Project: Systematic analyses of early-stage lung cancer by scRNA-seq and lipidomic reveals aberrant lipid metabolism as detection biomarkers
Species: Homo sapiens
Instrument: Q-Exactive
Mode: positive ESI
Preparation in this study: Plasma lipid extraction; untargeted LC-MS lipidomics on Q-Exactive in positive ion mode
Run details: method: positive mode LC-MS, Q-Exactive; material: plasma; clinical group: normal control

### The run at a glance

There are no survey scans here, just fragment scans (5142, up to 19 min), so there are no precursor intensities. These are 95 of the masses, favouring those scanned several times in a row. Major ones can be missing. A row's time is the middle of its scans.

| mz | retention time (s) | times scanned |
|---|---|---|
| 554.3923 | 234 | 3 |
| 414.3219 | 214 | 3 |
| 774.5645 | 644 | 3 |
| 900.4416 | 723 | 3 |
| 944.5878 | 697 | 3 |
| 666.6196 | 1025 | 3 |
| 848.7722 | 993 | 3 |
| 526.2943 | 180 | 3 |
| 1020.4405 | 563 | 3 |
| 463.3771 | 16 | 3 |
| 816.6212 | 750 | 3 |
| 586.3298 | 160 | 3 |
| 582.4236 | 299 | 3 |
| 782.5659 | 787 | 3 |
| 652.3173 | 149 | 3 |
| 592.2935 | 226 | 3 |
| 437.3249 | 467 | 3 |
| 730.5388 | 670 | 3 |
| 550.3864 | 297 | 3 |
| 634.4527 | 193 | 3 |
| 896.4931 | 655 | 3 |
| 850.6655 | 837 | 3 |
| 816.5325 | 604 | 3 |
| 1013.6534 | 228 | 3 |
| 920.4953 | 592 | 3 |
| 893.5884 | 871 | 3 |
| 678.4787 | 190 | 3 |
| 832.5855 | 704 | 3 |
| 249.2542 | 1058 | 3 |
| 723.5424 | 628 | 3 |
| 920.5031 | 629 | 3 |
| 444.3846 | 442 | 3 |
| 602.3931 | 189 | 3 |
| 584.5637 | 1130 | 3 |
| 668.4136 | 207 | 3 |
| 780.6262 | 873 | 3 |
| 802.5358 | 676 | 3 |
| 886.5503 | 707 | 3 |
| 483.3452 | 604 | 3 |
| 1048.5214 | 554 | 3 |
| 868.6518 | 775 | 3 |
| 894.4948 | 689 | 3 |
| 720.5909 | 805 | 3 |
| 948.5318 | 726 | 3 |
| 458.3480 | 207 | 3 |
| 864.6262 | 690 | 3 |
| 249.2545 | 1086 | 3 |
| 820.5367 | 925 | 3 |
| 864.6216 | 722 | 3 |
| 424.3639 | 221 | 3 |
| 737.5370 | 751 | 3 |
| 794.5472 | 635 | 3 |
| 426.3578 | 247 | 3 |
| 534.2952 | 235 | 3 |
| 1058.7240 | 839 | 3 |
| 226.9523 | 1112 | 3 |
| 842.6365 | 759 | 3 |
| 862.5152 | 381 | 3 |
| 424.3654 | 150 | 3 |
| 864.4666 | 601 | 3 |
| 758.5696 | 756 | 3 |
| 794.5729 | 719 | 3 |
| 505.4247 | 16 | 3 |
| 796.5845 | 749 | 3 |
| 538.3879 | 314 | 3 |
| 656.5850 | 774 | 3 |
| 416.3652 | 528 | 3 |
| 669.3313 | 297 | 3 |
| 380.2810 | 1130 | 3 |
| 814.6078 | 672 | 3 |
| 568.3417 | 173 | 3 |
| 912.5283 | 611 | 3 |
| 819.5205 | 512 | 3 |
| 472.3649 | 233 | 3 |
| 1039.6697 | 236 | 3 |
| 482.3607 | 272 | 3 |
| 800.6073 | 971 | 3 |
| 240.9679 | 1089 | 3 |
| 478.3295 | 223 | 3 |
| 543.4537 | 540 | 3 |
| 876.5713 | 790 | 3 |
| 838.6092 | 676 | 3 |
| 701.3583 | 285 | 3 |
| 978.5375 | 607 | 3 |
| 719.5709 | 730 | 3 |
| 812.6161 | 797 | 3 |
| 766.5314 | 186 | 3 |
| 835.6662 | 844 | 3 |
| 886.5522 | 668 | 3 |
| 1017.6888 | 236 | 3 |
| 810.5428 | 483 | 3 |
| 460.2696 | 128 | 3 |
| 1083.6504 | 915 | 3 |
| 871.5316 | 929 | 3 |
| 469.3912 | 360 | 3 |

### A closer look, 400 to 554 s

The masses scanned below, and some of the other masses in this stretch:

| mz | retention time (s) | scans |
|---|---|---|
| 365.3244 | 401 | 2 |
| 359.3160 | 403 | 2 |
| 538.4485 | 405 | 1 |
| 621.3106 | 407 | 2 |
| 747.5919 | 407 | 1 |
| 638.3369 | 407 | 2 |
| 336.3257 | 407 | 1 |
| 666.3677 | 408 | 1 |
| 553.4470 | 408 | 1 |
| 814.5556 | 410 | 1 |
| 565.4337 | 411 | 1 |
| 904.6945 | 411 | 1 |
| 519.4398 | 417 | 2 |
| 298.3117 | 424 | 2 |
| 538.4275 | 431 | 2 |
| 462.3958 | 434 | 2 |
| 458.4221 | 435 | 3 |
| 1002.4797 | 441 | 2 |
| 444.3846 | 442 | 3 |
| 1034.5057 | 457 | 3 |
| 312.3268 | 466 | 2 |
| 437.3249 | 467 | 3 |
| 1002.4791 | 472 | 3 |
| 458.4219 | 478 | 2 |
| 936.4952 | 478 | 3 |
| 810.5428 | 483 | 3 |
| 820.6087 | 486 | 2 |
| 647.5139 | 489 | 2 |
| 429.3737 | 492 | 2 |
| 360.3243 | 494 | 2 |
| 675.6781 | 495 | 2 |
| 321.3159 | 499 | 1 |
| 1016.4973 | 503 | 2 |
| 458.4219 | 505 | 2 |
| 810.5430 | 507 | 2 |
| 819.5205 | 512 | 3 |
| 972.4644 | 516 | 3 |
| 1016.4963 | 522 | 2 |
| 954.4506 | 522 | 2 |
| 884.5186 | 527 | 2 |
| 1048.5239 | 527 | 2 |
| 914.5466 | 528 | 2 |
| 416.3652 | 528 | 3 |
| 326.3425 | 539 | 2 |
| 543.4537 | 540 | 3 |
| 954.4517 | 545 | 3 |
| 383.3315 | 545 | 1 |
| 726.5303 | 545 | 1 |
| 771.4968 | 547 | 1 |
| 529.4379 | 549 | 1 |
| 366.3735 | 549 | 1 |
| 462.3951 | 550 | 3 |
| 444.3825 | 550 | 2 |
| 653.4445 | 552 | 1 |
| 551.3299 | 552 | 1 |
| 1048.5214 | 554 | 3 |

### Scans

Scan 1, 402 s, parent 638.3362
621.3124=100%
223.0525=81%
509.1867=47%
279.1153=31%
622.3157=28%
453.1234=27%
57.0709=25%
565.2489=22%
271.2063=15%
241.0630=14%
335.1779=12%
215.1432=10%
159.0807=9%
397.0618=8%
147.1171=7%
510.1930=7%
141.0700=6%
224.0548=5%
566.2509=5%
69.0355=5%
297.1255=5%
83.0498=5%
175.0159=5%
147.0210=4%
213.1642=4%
Neutral losses: NH3 to 621.3124. Peaks explained: 621.3124 C33H51O7P2+, 509.1867 C25H35O7P2+, 453.1234 C21H27O7P2+, 57.0709 C4H9+. Tentatively CC(C)(C)c1ccc(OP2OCC3(CO2)COP(=O)(Oc2ccc(C(C)(C)C)cc2C(C)(C)C)OC3)c(C(C)(C)C)c1 (C33H50O7P2, [M+NH4]+).
Ranked candidates for C33H50O7P2 [M+NH4]+: CC(C)(C)c1ccc(OP2OCC3(CO2)COP(=O)(Oc2ccc(C(C)(C)C)cc2C(C)(C)C)OC3)c(C(C)(C)C)c1: 55%; none of these: 45%

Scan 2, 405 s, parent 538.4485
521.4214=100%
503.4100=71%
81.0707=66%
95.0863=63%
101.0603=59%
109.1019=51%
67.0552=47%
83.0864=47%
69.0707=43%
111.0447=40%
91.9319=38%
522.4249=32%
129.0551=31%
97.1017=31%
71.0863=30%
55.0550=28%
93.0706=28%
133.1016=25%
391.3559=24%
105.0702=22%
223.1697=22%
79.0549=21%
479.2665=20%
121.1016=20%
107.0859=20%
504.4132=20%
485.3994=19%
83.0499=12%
Ion C32H60NO5+, likely [M+NH4]+ of C32H56O5; structure open. This scan alone may not settle the call.

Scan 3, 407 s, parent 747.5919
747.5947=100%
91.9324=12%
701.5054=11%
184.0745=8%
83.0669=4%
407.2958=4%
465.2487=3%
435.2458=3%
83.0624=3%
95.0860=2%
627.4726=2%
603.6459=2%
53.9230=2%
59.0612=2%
By mass alone: 95.0860 C7H11+, 59.0612 C2H7N2+. No confident formula. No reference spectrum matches.

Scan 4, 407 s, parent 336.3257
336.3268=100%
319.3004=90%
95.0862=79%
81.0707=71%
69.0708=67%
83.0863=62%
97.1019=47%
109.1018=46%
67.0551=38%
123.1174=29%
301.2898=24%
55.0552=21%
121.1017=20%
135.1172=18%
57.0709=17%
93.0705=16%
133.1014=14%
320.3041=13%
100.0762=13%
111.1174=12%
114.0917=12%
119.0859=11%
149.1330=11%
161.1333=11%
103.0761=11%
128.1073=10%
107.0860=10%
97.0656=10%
Neutral losses: NH3 to 319.3004, H2O + NH3 to 301.2898. A weak lead: FA 22:2 amide, C22H41NO, [M+H]+.

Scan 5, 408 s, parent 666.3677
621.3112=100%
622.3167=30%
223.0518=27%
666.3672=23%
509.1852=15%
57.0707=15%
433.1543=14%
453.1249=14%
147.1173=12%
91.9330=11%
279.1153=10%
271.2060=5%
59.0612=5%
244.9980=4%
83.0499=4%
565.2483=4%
Neutral losses: C2H7N to 621.3112. By mass alone: 57.0707 C4H9+. No confident formula. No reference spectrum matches.

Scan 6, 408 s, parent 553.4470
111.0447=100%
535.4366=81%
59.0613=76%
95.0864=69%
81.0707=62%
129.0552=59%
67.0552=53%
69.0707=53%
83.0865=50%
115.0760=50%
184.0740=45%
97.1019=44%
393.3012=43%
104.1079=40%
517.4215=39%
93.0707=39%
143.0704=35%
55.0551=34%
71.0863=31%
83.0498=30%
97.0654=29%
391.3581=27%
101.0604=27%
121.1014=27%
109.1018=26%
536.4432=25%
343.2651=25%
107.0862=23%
Neutral losses: H2O to 535.4366. By mass alone: 95.0864 C7H11+, 81.0707 C6H9+, 69.0707 C5H9+, 67.0552 C5H7+, 59.0613 C2H7N2+. Ranked ion formulas (unconfirmed): C28H61N2O8+ 0.13. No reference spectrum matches.

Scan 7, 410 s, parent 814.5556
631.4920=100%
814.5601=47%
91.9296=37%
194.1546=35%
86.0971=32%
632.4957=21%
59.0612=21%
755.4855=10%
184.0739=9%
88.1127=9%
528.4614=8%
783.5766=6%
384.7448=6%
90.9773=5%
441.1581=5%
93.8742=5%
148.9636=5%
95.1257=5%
Fragment formulas: 755.4855 C39H73NaO10P+, 194.1546 C12H20NO+, 86.0971 C5H12N+. Likely the lipid PC 34:1;O2 (C42H82NO10P, [M+Na]+).

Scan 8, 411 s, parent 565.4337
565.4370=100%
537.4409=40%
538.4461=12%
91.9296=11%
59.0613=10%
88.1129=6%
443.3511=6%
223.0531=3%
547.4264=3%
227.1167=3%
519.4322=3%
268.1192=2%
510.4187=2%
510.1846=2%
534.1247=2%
Neutral losses: CO to 537.4409. By mass alone: 88.1129 C5H14N+, 59.0613 C2H7N2+. No confident formula. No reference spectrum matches.

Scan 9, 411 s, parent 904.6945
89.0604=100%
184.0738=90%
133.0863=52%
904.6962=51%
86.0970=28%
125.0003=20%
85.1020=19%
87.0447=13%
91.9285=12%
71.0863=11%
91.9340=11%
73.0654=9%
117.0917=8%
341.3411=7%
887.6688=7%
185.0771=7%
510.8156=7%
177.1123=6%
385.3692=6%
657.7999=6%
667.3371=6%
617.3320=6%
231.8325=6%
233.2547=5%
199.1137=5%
By mass alone: 89.0604 C4H9O2+, 87.0447 C4H7O2+, 86.0970 C5H12N+, 85.1020 C6H13+, 71.0863 C5H11+. Possible markers: 89.0604 (polyethylene glycol unit). No confident formula. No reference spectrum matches.

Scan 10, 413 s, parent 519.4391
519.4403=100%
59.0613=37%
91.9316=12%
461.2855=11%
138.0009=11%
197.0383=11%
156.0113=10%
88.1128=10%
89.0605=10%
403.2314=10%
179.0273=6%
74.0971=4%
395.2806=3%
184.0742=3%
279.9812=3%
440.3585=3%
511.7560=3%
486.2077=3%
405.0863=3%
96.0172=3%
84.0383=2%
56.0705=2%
The ion is C31H60NaO4+. Another ion of the same compound would help confirm this.

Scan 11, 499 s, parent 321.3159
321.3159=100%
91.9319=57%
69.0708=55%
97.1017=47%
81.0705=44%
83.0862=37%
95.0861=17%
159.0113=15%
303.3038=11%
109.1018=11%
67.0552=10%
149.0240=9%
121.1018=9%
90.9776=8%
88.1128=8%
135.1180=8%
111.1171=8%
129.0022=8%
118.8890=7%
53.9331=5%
Assigned product ions: 97.1017 C7H13+, 69.0708 C5H9+. The ion is C22H41O+. May be an in-source fragment.

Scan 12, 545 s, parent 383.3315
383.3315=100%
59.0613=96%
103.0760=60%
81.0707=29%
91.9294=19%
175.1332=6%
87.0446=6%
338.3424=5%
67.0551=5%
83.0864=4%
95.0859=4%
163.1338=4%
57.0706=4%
The ion is C27H43O+. This scan alone may not settle the call. Some main peaks are unassigned, so the spectrum may be mixed.

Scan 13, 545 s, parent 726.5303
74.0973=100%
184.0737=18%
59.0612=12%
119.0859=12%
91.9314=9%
By mass alone: 119.0859 C9H11+, 74.0973 C4H12N+, 59.0612 C2H7N2+. No confident formula. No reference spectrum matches.

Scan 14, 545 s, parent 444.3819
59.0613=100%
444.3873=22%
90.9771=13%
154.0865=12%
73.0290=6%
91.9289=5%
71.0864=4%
By mass alone: 73.0290 C3H5O2+, 59.0613 C2H7N2+. Ranked ion formulas (unconfirmed): C24H50N3O4+ 0.10. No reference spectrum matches.

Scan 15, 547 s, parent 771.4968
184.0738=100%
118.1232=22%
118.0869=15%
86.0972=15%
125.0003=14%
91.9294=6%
By mass alone: 118.1232 C6H16NO+, 118.0869 C5H12NO2+, 86.0972 C5H12N+. No confident formula. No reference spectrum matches.

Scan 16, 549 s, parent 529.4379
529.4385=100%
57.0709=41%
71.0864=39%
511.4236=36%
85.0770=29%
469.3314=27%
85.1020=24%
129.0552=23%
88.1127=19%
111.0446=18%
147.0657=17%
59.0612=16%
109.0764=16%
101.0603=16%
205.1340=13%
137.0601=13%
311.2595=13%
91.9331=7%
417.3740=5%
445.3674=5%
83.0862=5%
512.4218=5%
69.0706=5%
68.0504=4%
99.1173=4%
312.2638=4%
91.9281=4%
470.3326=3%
By mass alone: 88.1127 C5H14N+, 85.1020 C6H13+, 85.0770 C4H9N2+, 71.0864 C5H11+, 57.0709 C4H9+. No confident formula. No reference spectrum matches.

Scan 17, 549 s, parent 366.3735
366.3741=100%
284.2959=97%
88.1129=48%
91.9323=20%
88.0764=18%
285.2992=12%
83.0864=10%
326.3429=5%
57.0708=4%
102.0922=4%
Assigned ions: 326.3429 C21H44NO+, 284.2959 C18H38NO+, 88.1129 C5H14N+, 88.0764 C4H10NO+, 83.0864 C6H11+, 57.0708 C4H9+. Ion C24H48NO+, likely [M+H]+ of C24H47NO; structure open.

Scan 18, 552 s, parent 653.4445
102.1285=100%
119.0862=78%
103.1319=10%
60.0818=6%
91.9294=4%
By mass alone: 119.0862 C9H11+, 102.1285 C6H16N+, 60.0818 C3H10N+. No confident formula. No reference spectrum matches.

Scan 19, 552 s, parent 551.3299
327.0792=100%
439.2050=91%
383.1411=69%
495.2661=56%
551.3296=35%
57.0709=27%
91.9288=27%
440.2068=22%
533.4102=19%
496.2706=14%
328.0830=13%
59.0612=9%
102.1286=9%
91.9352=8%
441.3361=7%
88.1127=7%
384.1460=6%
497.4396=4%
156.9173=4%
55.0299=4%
Tentatively bis(2,4-ditert-butylphenyl) phenyl phosphate, CC(C)(C)c1ccc(OP(=O)(Oc2ccccc2)Oc2ccc(C(C)(C)C)cc2C(C)(C)C)c(C(C)(C)C)c1 (C34H47O4P, [M+H]+). Likely class: Organic phosphoric acids and derivatives.
Ranked candidates for C34H47O4P [M+H]+: bis(2,4-ditert-butylphenyl) phenyl phosphate, CC(C)(C)c1ccc(OP(=O)(Oc2ccccc2)Oc2ccc(C(C)(C)C)cc2C(C)(C)C)c(C(C)(C)C)c1: 67%; none of these: 33%

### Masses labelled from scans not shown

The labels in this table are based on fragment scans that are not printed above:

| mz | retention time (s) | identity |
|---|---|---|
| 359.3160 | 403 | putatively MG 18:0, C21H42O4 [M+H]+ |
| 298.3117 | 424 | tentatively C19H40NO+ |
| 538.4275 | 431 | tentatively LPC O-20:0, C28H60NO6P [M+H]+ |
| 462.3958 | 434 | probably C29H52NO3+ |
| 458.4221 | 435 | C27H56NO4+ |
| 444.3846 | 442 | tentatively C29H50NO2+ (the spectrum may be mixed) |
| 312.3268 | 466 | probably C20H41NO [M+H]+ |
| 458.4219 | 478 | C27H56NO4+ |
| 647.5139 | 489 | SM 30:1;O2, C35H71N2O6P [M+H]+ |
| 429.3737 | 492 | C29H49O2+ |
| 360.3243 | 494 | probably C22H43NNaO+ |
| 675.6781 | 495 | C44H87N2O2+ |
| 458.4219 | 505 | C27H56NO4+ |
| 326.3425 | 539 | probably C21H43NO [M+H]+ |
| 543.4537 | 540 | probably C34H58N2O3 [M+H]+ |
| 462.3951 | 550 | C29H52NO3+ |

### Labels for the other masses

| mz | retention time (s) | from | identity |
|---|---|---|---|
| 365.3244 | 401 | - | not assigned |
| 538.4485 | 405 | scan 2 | probably C32H56O5 [M+NH4]+ |
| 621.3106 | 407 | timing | probably [M+H]+ of the molecule that gives 638.3369 (C33H50O7P2), usually a lab contaminant |
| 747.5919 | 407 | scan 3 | not assigned |
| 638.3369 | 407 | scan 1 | tentatively CC(C)(C)c1ccc(OP2OCC3(CO2)COP(=O)(Oc2ccc(C(C)(C)C)cc2C(C)(C)C)OC3)c(C(C)(C)C)c1, C33H50O7P2 [M+NH4]+, usually a lab contaminant |
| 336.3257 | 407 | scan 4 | tentatively FA 22:2 amide, C22H41NO [M+H]+, usually a lab contaminant |
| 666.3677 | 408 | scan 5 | not assigned |
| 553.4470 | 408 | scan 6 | not assigned |
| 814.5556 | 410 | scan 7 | likely PC 34:1;O2, C42H82NO10P [M+Na]+ |
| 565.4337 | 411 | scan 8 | not assigned |
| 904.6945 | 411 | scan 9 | not assigned |
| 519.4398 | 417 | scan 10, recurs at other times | probably C31H60NaO4+ (perhaps background, or a peak's tail) |
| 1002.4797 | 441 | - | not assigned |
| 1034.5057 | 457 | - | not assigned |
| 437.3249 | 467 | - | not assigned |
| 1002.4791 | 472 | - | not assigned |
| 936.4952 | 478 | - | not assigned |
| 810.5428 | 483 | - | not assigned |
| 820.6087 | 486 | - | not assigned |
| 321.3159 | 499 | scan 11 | C22H41O+ |
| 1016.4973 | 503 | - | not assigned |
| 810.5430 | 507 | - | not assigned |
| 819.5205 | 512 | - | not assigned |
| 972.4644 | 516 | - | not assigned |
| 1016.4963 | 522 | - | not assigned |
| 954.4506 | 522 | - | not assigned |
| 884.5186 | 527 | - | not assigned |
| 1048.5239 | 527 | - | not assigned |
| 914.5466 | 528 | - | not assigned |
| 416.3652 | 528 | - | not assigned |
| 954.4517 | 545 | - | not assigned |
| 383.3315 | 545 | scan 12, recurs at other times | probably C27H43O+ (the spectrum may be mixed) (perhaps background, or a peak's tail) |
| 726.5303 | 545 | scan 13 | not assigned |
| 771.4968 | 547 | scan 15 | not assigned |
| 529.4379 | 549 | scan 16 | not assigned |
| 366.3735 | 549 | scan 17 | probably C24H47NO [M+H]+ |
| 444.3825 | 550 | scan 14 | not assigned |
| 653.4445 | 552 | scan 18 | not assigned |
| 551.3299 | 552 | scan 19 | tentatively bis(2,4-ditert-butylphenyl) phenyl phosphate, C34H47O4P [M+H]+, usually a lab contaminant |
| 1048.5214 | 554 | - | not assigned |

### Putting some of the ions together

- At 407 s, 2 masses probably come from one molecule, tentatively CC(C)(C)c1ccc(OP2OCC3(CO2)COP(=O)(Oc2ccc(C(C)(C)C)cc2C(C)(C)C)OC3)c(C(C)(C)C)c1 (C33H50O7P2), usually a lab contaminant: 638.3369 [M+NH4]+ and 621.3106 [M+H]+.